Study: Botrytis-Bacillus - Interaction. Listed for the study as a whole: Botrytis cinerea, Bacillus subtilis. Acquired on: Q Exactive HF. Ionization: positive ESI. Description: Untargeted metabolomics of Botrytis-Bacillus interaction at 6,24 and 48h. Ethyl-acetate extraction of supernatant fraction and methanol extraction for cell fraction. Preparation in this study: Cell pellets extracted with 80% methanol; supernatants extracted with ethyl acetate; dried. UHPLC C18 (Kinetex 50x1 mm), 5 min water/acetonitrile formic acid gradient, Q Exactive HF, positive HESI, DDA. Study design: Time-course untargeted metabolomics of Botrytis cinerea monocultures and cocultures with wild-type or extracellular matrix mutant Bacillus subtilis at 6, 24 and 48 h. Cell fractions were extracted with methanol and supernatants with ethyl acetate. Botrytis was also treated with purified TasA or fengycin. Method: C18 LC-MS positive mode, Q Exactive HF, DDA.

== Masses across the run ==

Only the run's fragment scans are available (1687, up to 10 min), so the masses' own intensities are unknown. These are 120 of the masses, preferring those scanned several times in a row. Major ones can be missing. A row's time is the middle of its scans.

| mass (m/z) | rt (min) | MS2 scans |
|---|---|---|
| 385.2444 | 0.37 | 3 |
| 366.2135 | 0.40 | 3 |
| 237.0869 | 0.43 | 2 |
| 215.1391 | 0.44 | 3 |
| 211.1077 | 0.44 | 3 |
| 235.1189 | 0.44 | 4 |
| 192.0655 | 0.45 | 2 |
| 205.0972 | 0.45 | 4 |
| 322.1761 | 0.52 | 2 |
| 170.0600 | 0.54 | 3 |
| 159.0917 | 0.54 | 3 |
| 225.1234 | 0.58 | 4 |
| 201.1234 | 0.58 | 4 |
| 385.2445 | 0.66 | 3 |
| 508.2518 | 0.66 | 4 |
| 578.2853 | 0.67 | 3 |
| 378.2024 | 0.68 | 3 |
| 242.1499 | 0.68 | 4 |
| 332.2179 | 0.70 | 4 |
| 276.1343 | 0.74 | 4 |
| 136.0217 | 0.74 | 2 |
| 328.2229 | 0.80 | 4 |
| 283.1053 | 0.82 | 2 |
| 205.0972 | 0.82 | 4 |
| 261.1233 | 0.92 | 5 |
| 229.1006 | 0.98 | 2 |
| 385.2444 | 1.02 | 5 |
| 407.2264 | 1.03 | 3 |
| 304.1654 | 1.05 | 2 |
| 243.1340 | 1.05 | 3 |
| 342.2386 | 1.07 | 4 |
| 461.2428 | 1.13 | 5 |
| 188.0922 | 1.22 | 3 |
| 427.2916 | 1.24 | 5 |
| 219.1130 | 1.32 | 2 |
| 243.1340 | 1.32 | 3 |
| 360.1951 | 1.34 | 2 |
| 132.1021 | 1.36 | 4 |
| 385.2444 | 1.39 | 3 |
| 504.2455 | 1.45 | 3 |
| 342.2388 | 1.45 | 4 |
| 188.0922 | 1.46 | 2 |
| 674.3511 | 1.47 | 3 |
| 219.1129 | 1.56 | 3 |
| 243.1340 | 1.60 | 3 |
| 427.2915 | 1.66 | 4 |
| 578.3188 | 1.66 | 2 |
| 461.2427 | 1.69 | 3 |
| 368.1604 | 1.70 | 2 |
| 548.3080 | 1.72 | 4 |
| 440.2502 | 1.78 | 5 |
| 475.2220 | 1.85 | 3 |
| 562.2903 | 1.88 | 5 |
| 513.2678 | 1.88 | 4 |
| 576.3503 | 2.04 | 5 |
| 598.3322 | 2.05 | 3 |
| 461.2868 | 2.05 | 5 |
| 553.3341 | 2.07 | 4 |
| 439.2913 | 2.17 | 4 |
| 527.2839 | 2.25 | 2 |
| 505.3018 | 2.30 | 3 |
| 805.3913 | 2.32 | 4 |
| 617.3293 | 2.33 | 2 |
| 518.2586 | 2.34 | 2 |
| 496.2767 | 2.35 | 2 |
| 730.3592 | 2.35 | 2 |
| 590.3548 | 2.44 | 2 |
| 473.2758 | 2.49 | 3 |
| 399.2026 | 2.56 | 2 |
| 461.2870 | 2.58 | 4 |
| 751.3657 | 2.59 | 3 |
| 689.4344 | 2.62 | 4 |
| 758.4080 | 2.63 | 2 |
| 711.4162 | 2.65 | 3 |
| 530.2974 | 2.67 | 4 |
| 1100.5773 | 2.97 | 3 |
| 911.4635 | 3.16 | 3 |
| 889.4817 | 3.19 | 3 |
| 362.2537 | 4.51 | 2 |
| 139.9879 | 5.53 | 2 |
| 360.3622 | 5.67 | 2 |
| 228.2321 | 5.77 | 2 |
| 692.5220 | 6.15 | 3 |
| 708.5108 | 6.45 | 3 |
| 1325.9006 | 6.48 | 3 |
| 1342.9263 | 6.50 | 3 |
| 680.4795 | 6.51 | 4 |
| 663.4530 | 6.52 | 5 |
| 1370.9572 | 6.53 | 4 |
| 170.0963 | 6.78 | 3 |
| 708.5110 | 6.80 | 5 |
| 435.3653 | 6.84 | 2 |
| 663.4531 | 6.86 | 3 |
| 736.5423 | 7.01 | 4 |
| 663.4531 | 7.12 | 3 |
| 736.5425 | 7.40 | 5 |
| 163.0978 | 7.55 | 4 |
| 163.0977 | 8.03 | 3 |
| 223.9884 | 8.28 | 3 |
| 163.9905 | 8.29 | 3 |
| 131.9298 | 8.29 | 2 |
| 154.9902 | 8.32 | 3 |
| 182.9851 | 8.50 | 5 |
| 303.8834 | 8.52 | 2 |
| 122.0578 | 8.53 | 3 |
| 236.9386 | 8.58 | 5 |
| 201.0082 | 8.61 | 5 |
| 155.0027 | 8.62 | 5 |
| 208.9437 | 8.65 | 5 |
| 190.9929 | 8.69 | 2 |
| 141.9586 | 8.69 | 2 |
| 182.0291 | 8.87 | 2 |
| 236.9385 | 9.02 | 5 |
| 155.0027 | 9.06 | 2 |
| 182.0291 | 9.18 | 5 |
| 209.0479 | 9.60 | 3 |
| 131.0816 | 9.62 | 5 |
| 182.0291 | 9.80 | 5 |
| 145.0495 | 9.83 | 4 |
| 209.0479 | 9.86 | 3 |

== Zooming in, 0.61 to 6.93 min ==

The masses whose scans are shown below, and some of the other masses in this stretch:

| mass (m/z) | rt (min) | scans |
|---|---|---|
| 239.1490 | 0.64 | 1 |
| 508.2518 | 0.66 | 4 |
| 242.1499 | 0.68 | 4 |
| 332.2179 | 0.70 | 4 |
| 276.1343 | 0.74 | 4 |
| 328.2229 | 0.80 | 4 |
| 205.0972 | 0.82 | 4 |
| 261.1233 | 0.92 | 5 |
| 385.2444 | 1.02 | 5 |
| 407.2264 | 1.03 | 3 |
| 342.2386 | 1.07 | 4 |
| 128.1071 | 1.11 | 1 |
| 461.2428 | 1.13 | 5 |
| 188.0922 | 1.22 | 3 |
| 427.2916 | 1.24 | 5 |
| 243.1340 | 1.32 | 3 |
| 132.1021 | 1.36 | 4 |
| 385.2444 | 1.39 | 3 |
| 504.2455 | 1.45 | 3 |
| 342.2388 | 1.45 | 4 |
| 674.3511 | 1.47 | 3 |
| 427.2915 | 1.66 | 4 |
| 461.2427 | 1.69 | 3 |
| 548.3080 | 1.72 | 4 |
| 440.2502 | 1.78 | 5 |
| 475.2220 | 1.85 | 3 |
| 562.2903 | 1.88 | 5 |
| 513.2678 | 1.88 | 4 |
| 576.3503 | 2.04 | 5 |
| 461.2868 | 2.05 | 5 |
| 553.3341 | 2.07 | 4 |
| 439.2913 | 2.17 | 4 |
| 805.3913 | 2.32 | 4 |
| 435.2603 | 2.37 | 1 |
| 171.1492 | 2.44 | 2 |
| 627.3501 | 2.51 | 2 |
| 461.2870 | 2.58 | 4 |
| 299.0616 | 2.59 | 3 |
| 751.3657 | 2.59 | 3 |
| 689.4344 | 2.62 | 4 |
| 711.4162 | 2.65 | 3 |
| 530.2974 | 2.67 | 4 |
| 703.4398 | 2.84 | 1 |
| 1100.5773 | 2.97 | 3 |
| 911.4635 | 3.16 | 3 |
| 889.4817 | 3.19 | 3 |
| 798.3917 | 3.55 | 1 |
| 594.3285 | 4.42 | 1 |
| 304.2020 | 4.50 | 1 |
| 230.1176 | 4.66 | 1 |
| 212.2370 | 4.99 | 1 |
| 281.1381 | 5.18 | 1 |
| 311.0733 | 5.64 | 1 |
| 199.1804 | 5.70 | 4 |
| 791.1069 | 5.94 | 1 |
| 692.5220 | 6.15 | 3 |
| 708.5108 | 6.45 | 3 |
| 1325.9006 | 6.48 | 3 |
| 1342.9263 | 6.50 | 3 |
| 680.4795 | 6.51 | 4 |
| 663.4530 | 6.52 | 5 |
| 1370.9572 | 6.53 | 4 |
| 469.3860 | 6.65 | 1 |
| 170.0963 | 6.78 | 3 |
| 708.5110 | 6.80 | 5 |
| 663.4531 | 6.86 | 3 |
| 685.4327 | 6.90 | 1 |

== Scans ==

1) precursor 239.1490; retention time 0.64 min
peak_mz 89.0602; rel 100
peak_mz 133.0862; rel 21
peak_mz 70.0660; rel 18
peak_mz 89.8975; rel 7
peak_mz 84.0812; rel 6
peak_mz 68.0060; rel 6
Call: Low-mass fragments fit 133.0862 C6H13O3+, 89.0602 C4H9O2+, 84.0812 C5H10N+. Often a marker: 133.0862 (polyethylene glycol unit), 89.0602 (polyethylene glycol unit); isomers are possible.

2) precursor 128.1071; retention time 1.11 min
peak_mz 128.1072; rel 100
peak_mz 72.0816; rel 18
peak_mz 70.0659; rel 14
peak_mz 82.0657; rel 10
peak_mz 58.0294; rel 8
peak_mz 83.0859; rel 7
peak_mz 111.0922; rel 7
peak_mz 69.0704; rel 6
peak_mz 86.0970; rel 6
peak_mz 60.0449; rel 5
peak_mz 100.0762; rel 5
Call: The ion is C7H14NO+. This scan alone may not settle the call. Confidence 0.96.
Fragment ions:
  128.1072: C7H14NO+ (precursor)
  100.0762: C5H10NO+ (C2H4 lost)
  86.0970: C5H12N+ (C2H2O lost)
  83.0859: C6H11+ (CH3NO lost)
  82.0657: C5H8N+ (C2H6O lost)
  72.0816: C4H10N+ (C3H4O lost)
  70.0659: C4H8N+ (C3H6O lost)
  69.0704: C5H9+ (C2H5NO lost)
  60.0449: C2H6NO+ (C5H8 lost)
  58.0294: C2H4NO+ (C5H10 lost)

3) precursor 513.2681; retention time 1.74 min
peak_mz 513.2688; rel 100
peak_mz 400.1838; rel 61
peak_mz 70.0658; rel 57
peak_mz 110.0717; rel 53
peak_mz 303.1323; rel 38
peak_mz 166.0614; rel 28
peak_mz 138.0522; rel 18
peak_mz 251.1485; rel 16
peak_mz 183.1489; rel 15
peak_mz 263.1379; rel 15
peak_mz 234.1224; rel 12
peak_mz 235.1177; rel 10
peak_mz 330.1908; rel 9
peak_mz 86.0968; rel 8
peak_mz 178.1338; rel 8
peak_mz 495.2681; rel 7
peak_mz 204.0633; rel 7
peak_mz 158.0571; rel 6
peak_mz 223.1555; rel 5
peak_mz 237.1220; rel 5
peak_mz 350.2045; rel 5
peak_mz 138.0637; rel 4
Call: C25H38N4NaO6+; most likely C25H38N4O6 as [M+Na]+. No structure assigned. Confidence 0.73.
Candidates for C25H38N4O6 [M+Na]+, with the chance of each:
  0.11 tyrosyl-l-valyl-l-prolyl-l-leucine, CC(C)CC(NC(=O)C1CCCN1C(=O)C(NC(=O)C(N)Cc1ccc(O)cc1)C(C)C)C(=O)O
  0.89 something else
Fragment ions:
  513.2688: C25H38N4NaO6+ (precursor)
  400.1838: C19H27N3NaO5+
  350.2045: C16H29N3NaO4+
  330.1908: C16H28NO6+
  303.1323: C14H20N2NaO4+
  263.1379: C12H20N2NaO3+
  237.1220: C10H18N2NaO3+
  234.1224: C10H17N3NaO2+
  223.1555: C11H19N4O+
  204.0633: C9H11NNaO3+
  183.1489: C10H19N2O+
  178.1338: C10H16N3+
  166.0614: C7H8N3O2+
  138.0637: C4H9N3NaO+
  138.0522: C5H9NNaO2+
  110.0717: C5H8N3+
  86.0968: C5H12N+
  70.0658: C4H8N+

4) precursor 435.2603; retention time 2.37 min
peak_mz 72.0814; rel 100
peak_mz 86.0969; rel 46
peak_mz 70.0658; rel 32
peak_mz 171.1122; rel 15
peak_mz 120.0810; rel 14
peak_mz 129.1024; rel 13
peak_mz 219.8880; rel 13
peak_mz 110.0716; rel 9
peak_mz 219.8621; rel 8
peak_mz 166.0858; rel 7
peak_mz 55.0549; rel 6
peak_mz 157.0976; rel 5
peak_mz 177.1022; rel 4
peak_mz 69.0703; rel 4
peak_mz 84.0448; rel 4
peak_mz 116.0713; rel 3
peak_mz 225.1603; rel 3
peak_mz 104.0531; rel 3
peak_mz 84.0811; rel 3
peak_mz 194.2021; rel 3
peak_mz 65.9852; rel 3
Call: C22H35N4O5+; most likely C22H34N4O5 as [M+H]+. No structure assigned. Confidence 0.85. Class: Polypeptides. This scan alone may not settle the call.
Candidates for C22H34N4O5 [M+H]+, with the chance of each:
  0.10 CC(C)CC(NC(=O)C(N)C(C)C)C(=O)NC(Cc1ccccc1)C(=O)NCC(=O)O (in silico)
  0.90 something else
Fragment ions:
  177.1022: C10H13N2O+
  171.1122: C8H15N2O2+
  166.0858: C9H12NO2+
  157.0976: C7H13N2O2+
  129.1024: C6H13N2O+
  120.0810: C8H10N+
  110.0716: C5H8N3+
  86.0969: C5H12N+
  72.0814: C4H10N+
  70.0658: C4H8N+
  69.0703: C5H9+
  55.0549: C4H7+

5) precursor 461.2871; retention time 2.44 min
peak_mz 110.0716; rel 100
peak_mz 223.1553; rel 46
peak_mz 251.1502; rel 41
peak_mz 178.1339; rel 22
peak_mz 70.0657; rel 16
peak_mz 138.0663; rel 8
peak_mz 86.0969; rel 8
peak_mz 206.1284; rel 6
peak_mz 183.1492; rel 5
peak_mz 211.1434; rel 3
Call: Ranked ion formulas (unconfirmed): C23H37N6O4+ 0.09. Low-mass fragments fit 138.0663 C6H8N3O+, 110.0716 C5H8N3+, 86.0969 C5H12N+, 70.0657 C4H8N+. Often a marker: 110.0716 (histidine immonium), 70.0657 (proline immonium); isomers are possible.

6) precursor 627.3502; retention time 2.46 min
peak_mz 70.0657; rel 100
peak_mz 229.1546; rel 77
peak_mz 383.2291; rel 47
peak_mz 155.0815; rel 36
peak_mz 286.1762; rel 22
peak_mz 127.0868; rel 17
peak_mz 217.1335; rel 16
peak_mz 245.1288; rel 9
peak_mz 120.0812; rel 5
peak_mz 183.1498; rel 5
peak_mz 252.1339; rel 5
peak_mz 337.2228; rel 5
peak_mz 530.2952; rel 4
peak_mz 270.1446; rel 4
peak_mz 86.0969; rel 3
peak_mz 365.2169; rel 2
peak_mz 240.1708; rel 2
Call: [M+H]+ of C32H46N6O7; a weak lead is Isoleucine, L-prolyl-phenylalanyl-prolylglycyl-prolyl-, CCC(C)C(NC(=O)C1CCCN1C(=O)CNC(=O)C1CCCN1C(=O)C(Cc1ccccc1)NC(=O)C1CCCN1)C(=O)O or something close to it. Confidence 0.55.
Fragment ions:
  383.2291: C18H31N4O5+
  286.1762: C13H24N3O4+
  252.1339: C12H18N3O3+
  245.1288: C14H17N2O2+
  229.1546: C11H21N2O3+
  217.1335: C13H17N2O+
  183.1498: C10H19N2O+
  155.0815: C7H11N2O2+
  127.0868: C6H11N2O+
  120.0812: C8H10N+
  70.0657: C4H8N+

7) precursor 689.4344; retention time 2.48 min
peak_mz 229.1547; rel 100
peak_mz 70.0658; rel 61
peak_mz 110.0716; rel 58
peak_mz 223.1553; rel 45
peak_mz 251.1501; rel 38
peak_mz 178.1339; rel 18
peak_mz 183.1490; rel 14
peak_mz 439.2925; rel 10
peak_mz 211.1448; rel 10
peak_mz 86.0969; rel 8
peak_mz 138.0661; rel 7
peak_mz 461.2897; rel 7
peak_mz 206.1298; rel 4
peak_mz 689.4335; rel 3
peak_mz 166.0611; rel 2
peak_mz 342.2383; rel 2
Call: [M+H]+ of C34H56N8O7; a weak lead is CC(C)CC(NC(=O)C1CCCN1C(=O)C(CC(C)C)NC(=O)C1CCCN1C(=O)C(CC(C)C)NC(=O)C(N)Cc1cnc[nH]1)C(=O)O or something close to it. Confidence 0.51.
Candidates for C34H56N8O7 [M+H]+, with the chance of each:
  0.31 CC(C)CC(NC(=O)C1CCCN1C(=O)C(CC(C)C)NC(=O)C1CCCN1C(=O)C(CC(C)C)NC(=O)C(N)Cc1cnc[nH]1)C(=O)O
  0.04 CC(C)CC(N)C(=O)NC(Cc1cnc[nH]1)C(=O)NC(CC(C)C)C(=O)N1CCCC1C(=O)NC(CC(C)C)C(=O)N1CCCC1C(=O)O
  0.65 something else
Fragment ions:
  689.4335: C34H57N8O7+ (precursor)
  461.2897: C27H41O6+
  229.1547: C11H21N2O3+
  223.1553: C11H19N4O+
  211.1448: C11H19N2O2+
  206.1298: C11H16N3O+
  183.1490: C10H19N2O+
  178.1339: C10H16N3+
  138.0661: C6H8N3O+
  110.0716: C5H8N3+
  86.0969: C5H12N+
  70.0658: C4H8N+

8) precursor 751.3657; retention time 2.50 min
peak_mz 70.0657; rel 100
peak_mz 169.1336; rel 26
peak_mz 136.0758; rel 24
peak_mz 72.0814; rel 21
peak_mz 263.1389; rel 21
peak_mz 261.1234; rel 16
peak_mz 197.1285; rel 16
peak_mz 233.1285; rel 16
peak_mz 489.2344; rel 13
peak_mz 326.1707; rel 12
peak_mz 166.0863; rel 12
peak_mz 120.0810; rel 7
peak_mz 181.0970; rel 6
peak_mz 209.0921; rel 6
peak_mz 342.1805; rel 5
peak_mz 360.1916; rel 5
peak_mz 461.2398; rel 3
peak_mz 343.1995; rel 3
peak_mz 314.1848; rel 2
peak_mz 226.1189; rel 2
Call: [M+H]+ of C38H50N6O10; a weak lead is CC(C)C(NC(=O)C1CCCN1C(=O)C(N)Cc1ccc(O)cc1)C(=O)NC(CCC(=O)O)C(=O)N1CCCC1C(=O)NC(Cc1ccccc1)C(=O)O or something close to it. Confidence 0.63. Class: Carboxylic acids and derivatives.
Fragment ions:
  489.2344: C24H33N4O7+
  360.1916: C19H26N3O4+
  326.1707: C15H24N3O5+
  263.1389: C14H19N2O3+
  261.1234: C14H17N2O3+
  233.1285: C13H17N2O2+
  209.0921: C10H13N2O3+
  197.1285: C10H17N2O2+
  181.0970: C9H13N2O2+
  169.1336: C9H17N2O+
  166.0863: C9H12NO2+
  136.0758: C8H10NO+
  120.0810: C8H10N+
  72.0814: C4H10N+
  70.0657: C4H8N+

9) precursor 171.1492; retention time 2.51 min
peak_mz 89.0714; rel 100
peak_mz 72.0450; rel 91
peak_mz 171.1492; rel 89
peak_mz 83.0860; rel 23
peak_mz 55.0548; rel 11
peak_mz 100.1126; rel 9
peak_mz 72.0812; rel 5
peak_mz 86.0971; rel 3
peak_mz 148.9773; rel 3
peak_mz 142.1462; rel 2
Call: C9H19N2O+; most likely C9H18N2O as [M+H]+. No structure assigned. Confidence 0.90.
Candidates for C9H18N2O [M+H]+, with the chance of each:
  0.28 3-Cyclohexyl-1,1-dimethylurea, CN(C)C(=O)NC1CCCCC1
  0.72 something else
Fragment ions:
  171.1492: C9H19N2O+ (precursor)
  100.1126: C6H14N+ (C3H5NO lost)
  89.0714: C3H9N2O+ (C6H10 lost)
  83.0860: C6H11+ (C3H8N2O lost)
  72.0812: C4H10N+ (C5H9NO lost)
  72.0450: C3H6NO+ (C6H13N lost)
  55.0548: C4H7+

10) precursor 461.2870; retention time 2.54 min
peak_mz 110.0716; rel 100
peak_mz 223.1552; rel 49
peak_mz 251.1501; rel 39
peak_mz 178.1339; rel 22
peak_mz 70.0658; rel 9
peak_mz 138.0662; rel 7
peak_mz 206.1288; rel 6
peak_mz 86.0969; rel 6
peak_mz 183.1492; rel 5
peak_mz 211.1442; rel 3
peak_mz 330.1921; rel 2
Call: Ranked ion formulas (unconfirmed): C23H37N6O4+ 0.15. Low-mass fragments fit 138.0662 C6H8N3O+, 110.0716 C5H8N3+, 86.0969 C5H12N+. Often a marker: 110.0716 (histidine immonium); isomers are possible.

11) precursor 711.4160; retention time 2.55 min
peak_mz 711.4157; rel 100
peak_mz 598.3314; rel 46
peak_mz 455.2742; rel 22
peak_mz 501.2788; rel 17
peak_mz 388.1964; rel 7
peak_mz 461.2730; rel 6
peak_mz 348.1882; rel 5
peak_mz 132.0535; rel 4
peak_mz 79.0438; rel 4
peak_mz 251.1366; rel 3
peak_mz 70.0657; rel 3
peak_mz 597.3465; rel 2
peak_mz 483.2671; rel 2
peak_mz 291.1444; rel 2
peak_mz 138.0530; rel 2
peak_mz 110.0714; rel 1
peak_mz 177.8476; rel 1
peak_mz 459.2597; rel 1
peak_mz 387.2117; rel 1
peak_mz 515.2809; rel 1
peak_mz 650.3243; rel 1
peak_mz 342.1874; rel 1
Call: Elutes with scan 7, and together they fit one molecule, C34H56N8O7, as [M+H]+ there and [M+Na]+ here. The ion is then C34H56N8NaO7+.
Candidates for C34H56N8O7 [M+Na]+, with the chance of each:
  0.27 CC(C)CC(NC(=O)C1CCCN1C(=O)C(CC(C)C)NC(=O)C1CCCN1C(=O)C(CC(C)C)NC(=O)C(N)Cc1cnc[nH]1)C(=O)O
  0.73 something else
Fragment ions:
  711.4157: C34H56N8NaO7+ (precursor)
  598.3314: C28H45N7NaO6+
  388.1964: C17H27N5NaO4+
  348.1882: C13H26N5O6+
  291.1444: C13H23O7+
  132.0535: C5H7N3Na+
  70.0657: C4H8N+

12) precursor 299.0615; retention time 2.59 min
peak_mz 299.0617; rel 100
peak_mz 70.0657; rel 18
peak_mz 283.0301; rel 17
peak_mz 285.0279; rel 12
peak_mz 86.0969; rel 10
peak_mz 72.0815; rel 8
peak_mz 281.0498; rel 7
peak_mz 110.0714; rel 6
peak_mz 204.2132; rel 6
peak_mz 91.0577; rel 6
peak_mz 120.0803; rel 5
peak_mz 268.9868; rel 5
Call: Best ion formula, uncertain: C12H16N2O3PS+. This scan alone may not settle the call. Confidence 0.69.
Fragment ions:
  299.0617: C12H16N2O3PS+ (precursor)
  283.0301: C11H12N2O3PS+ (CH4 lost)
  120.0803: C8H10N+
  91.0577: C4H11S+
  86.0969: C5H12N+
  72.0815: C4H10N+
  70.0657: C4H8N+

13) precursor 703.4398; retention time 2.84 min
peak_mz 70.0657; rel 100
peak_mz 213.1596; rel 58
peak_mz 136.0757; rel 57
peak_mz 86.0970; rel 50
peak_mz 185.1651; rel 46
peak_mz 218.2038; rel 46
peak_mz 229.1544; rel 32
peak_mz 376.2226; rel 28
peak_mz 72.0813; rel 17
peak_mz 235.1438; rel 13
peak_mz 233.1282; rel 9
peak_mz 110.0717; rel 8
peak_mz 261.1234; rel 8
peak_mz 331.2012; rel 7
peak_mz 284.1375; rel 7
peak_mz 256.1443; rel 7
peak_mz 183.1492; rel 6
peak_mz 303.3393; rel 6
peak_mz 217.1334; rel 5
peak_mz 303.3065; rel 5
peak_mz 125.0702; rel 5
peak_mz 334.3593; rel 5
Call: Low-mass fragments fit 136.0757 C8H10NO+, 110.0717 C5H8N3+, 86.0970 C5H12N+, 72.0813 C4H10N+. Often a marker: 136.0757 (tyrosine immonium), 86.0970 (leucine or isoleucine immonium); isomers are possible.

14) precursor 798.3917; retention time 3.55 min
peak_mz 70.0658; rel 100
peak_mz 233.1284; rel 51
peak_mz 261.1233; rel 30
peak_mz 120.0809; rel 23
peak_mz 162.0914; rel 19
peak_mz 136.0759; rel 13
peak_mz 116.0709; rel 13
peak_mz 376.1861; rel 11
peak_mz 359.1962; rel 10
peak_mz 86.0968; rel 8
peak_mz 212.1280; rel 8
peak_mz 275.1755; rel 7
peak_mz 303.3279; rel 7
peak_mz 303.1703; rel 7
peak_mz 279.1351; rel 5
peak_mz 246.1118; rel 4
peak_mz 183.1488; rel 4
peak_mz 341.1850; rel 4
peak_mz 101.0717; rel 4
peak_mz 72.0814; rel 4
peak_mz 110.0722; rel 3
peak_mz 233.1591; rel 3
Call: Best ion formula, uncertain: C40H56N5O12+. Confidence 0.58.
Fragment ions:
  376.1861: C19H26N3O5+
  359.1962: C20H27N2O4+
  303.1703: C17H23N2O3+
  279.1351: C14H19N2O4+
  275.1755: C16H23N2O2+
  261.1233: C14H17N2O3+
  233.1284: C13H17N2O2+
  212.1280: C11H18NO3+
  183.1488: C10H19N2O+
  162.0914: C10H12NO+
  136.0759: C8H10NO+
  120.0809: C8H10N+
  116.0709: C5H10NO2+
  86.0968: C5H12N+
  70.0658: C4H8N+

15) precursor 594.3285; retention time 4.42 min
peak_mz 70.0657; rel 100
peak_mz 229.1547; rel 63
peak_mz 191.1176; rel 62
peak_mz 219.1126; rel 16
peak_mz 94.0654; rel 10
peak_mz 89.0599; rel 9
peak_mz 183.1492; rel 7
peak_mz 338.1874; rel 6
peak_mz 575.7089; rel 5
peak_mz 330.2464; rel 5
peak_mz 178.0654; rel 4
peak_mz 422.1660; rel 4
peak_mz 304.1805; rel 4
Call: Low-mass fragments fit 94.0654 C6H8N+, 89.0599 C4H9O2+.

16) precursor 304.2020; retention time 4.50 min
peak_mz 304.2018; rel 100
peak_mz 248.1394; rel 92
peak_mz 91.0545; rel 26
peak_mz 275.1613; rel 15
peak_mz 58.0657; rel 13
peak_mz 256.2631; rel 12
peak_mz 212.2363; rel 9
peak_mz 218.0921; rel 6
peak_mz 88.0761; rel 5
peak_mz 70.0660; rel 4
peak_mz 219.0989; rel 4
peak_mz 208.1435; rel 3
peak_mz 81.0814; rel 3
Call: C17H26N3O2+; most likely C17H25N3O2 as [M+H]+. No structure assigned. Confidence 0.80.
Fragment ions:
  304.2018: C17H26N3O2+ (precursor)
  248.1394: C13H18N3O2+ (C4H8 lost)
  218.0921: C11H12N3O2+ (C6H14 lost)
  91.0545: C7H7+
  88.0761: C4H10NO+
  70.0660: C4H8N+
  58.0657: C3H8N+

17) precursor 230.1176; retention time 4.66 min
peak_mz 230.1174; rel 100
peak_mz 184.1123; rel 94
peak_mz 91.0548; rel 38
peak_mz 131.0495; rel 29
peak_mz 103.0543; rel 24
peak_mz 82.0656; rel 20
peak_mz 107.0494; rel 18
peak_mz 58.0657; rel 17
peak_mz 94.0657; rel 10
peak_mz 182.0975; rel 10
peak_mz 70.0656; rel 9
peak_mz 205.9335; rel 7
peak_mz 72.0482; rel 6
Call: Tentatively 2-(2-methylpyrrol-1-yl)-3-phenylpropanoic acid, Cc1cccn1C(Cc1ccccc1)C(=O)O (C14H15NO2, [M+H]+). Confidence 0.53. Class: Phenylpropanoic acids.
Candidates for C14H15NO2 [M+H]+, with the chance of each:
  0.53 2-(2-methylpyrrol-1-yl)-3-phenylpropanoic acid, Cc1cccn1C(Cc1ccccc1)C(=O)O
  0.03 Cc1ccn(C(Cc2ccccc2)C(=O)O)c1 (in silico)
  0.44 something else
Fragment ions:
  230.1174: C14H16NO2+ (precursor)
  184.1123: C13H14N+ (CH2O2 lost)
  182.0975: C13H12N+ (CH4O2 lost)
  131.0495: C9H7O+ (C5H9NO lost)
  107.0494: C7H7O+
  103.0543: C8H7+
  94.0657: C6H8N+
  91.0548: C7H7+
  82.0656: C5H8N+
  70.0656: C4H8N+
  58.0657: C3H8N+

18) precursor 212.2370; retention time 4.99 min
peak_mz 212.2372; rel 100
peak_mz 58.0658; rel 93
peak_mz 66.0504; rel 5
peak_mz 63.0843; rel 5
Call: C14H30N+; most likely C14H29N as [M+H]+. No structure assigned. Confidence 0.74.
Fragment ions:
  212.2372: C14H30N+ (precursor)
  58.0658: C3H8N+

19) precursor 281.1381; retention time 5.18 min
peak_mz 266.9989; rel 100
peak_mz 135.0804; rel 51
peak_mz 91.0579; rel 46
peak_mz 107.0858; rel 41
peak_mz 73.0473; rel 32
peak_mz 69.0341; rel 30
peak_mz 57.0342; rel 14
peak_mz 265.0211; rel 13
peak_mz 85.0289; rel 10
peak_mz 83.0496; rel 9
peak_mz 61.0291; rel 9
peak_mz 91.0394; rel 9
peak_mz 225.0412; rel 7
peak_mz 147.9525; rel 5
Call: The ion is C15H21O5+. Some main peaks are unassigned, so the spectrum may be mixed.

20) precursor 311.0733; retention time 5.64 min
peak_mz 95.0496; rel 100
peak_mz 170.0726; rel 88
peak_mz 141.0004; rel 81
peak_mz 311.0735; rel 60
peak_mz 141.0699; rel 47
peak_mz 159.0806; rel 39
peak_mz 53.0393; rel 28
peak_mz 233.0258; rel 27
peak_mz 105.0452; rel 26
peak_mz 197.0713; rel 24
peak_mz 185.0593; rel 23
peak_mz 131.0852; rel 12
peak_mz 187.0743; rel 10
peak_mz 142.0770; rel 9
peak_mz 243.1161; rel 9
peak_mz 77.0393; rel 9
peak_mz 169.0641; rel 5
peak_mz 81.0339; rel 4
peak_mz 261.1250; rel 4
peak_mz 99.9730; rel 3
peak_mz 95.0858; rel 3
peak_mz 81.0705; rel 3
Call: Ranked ion formulas (unconfirmed): C18H15O3S+ 0.42. Precursor loses C6H6 to 233.0258. Low-mass fragments fit 141.0699 C11H9+, 131.0852 C10H11+, 105.0452 C6H5N2+, 95.0496 C6H7O+.

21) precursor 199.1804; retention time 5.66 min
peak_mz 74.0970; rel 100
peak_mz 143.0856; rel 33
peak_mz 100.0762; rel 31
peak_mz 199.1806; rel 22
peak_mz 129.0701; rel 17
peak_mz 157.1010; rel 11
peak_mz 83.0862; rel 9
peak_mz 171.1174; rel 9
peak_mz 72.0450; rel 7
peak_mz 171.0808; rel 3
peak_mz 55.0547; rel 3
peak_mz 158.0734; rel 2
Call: [M+H]+ of C11H22N2O; a weak lead is 3-cyclohexyl-1,1-diethylurea, CCN(CC)C(=O)NC1CCCCC1 or something close to it. Confidence 0.50.
Candidates for C11H22N2O [M+H]+, with the chance of each:
  0.37 3-cyclohexyl-1,1-diethylurea, CCN(CC)C(=O)NC1CCCCC1
  0.63 something else
Fragment ions:
  199.1806: C11H23N2O+ (precursor)
  100.0762: C5H10NO+ (C6H13N lost)
  83.0862: C6H11+
  74.0970: C4H12N+
  72.0450: C3H6NO+

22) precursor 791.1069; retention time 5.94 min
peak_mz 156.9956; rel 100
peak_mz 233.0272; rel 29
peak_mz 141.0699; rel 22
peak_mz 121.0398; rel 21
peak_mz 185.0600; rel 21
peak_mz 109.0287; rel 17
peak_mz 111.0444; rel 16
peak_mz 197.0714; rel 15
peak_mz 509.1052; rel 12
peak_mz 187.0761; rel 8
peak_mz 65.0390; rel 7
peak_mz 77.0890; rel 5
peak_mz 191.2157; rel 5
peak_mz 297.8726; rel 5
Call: Low-mass fragments fit 141.0699 C11H9+, 111.0444 C6H7O2+, 109.0287 C6H5O2+, 65.0390 C5H5+.

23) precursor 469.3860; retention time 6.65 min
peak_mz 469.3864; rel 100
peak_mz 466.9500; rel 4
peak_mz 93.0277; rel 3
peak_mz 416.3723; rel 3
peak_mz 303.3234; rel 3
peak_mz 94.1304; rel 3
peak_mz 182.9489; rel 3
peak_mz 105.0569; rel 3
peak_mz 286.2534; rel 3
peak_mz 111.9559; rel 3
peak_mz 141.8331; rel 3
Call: The ion is C26H54NaO5+. Another ion of the same compound would help confirm this.

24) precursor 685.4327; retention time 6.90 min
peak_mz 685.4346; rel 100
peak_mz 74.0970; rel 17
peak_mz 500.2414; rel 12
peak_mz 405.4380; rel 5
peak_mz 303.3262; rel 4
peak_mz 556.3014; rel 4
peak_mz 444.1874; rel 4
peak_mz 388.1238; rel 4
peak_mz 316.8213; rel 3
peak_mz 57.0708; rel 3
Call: Best ion formula, uncertain: C42H63NaO4P+. Another ion of the same compound would help confirm this.

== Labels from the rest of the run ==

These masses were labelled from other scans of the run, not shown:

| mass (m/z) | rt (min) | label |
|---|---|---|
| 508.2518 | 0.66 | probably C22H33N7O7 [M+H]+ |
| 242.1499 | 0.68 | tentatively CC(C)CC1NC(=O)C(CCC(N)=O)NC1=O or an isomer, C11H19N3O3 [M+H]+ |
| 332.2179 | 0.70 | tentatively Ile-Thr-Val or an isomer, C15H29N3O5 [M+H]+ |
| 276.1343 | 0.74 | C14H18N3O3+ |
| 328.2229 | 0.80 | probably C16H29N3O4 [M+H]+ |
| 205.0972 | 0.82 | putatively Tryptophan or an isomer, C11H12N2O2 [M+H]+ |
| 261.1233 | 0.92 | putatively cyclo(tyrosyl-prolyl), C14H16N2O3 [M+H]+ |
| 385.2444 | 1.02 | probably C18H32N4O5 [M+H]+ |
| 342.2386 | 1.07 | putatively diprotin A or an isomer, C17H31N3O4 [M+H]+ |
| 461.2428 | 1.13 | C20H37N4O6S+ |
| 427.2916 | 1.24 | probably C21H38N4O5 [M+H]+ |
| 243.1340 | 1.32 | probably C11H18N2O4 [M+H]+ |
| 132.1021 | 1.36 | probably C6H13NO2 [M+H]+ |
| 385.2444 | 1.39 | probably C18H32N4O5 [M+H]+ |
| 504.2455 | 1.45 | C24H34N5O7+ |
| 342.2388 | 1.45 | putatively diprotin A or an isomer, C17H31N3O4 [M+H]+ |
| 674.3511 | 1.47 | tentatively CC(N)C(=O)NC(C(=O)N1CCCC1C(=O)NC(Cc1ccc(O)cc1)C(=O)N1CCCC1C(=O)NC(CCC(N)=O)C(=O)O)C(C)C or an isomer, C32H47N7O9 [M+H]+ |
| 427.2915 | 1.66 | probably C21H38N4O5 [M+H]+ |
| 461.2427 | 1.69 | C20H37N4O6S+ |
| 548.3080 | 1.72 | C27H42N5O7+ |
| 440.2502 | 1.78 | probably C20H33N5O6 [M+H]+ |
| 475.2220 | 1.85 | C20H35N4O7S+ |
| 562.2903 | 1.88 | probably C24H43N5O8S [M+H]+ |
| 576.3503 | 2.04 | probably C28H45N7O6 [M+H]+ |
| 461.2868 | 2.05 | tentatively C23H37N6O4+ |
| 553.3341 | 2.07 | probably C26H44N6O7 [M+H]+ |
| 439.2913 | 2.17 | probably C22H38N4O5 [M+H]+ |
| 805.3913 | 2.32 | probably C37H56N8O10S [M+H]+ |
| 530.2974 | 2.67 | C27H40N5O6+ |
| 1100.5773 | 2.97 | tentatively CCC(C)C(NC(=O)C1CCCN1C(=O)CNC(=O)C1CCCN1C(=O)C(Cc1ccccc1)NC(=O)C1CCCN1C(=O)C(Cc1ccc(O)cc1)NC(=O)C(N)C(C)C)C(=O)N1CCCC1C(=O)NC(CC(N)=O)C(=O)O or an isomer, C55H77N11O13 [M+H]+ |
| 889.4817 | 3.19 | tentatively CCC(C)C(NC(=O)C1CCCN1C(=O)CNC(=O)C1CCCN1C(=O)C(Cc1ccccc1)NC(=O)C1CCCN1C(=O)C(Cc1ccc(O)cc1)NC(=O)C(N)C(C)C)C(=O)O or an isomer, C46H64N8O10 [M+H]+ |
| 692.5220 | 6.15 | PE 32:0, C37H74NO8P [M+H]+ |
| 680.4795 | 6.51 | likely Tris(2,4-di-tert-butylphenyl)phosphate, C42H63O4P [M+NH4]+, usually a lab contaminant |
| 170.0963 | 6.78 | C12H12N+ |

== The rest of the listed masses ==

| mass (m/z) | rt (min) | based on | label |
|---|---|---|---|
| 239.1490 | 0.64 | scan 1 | unknown |
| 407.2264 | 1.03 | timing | probably [M+Na]+ of the molecule that gives 385.2444 (C18H32N4O5) |
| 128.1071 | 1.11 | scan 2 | probably C7H14NO+ |
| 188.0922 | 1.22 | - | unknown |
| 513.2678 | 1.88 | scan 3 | probably C25H38N4O6 [M+Na]+ |
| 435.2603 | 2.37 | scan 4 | probably C22H34N4O5 [M+H]+ |
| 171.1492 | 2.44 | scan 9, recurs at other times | probably C9H18N2O [M+H]+ (perhaps background, or a peak's tail) |
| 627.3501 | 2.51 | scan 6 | tentatively Isoleucine, L-prolyl-phenylalanyl-prolylglycyl-prolyl- or an isomer, C32H46N6O7 [M+H]+ |
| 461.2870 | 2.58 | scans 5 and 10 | unknown |
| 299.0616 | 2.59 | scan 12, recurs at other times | tentatively C12H16N2O3PS+ (perhaps background, or a peak's tail) |
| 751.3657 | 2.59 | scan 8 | tentatively CC(C)C(NC(=O)C1CCCN1C(=O)C(N)Cc1ccc(O)cc1)C(=O)NC(CCC(=O)O)C(=O)N1CCCC1C(=O)NC(Cc1ccccc1)C(=O)O or an isomer, C38H50N6O10 [M+H]+ |
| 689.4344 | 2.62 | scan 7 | tentatively CC(C)CC(NC(=O)C1CCCN1C(=O)C(CC(C)C)NC(=O)C1CCCN1C(=O)C(CC(C)C)NC(=O)C(N)Cc1cnc[nH]1)C(=O)O or an isomer, C34H56N8O7 [M+H]+ |
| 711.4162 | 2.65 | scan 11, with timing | probably [M+Na]+ of the molecule that gives 689.4344 (C34H56N8O7) |
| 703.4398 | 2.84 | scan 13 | unknown |
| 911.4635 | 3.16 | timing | probably [M+Na]+ of the molecule that gives 889.4817 (C46H64N8O10) |
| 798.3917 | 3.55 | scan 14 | tentatively C40H56N5O12+ |
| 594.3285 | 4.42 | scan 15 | unknown |
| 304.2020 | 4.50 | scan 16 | probably C17H25N3O2 [M+H]+ |
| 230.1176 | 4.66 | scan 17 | tentatively 2-(2-methylpyrrol-1-yl)-3-phenylpropanoic acid, C14H15NO2 [M+H]+ |
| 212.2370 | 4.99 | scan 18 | probably C14H29N [M+H]+ |
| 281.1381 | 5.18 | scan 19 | probably C15H21O5+ (the spectrum may be mixed) |
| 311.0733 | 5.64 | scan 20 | unknown |
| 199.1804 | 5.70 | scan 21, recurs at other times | tentatively 3-cyclohexyl-1,1-diethylurea or an isomer, C11H22N2O [M+H]+ (perhaps background, or a peak's tail) |
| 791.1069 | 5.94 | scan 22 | unknown |
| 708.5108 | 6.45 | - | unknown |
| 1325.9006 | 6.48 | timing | probably [2M+H]+ of the molecule that gives 680.4795 (likely Tris(2,4-di-tert-butylphenyl)phosphate), usually a lab contaminant |
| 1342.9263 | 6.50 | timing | probably [2M+NH4]+ of the molecule that gives 680.4795 (likely Tris(2,4-di-tert-butylphenyl)phosphate), usually a lab contaminant |
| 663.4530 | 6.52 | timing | probably [M+H]+ of the molecule that gives 680.4795 (likely Tris(2,4-di-tert-butylphenyl)phosphate), usually a lab contaminant |
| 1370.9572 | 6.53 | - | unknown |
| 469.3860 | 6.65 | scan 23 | probably C26H54NaO5+ |
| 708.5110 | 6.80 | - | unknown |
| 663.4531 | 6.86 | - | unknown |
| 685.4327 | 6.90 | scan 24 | tentatively C42H63NaO4P+ |

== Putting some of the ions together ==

- At 1.02 min, 2 masses probably come from one molecule, C18H32N4O5: 385.2444 [M+H]+ and 407.2264 [M+Na]+.
- At 2.62 min, 2 masses probably come from one molecule, tentatively CC(C)CC(NC(=O)C1CCCN1C(=O)C(CC(C)C)NC(=O)C1CCCN1C(=O)C(CC(C)C)NC(=O)C(N)Cc1cnc[nH]1)C(=O)O or an isomer (C34H56N8O7): 689.4344 [M+H]+ and 711.4162 [M+Na]+.
- At 3.19 min, 2 masses probably come from one molecule, tentatively CCC(C)C(NC(=O)C1CCCN1C(=O)CNC(=O)C1CCCN1C(=O)C(Cc1ccccc1)NC(=O)C1CCCN1C(=O)C(Cc1ccc(O)cc1)NC(=O)C(N)C(C)C)C(=O)O or an isomer (C46H64N8O10): 889.4817 [M+H]+ and 911.4635 [M+Na]+.
- At 6.51 min, 4 masses probably come from one molecule, likely Tris(2,4-di-tert-butylphenyl)phosphate (C42H63O4P), usually a lab contaminant: 680.4795 [M+NH4]+, 663.4530 [M+H]+, 1325.9006 [2M+H]+ and 1342.9263 [2M+NH4]+.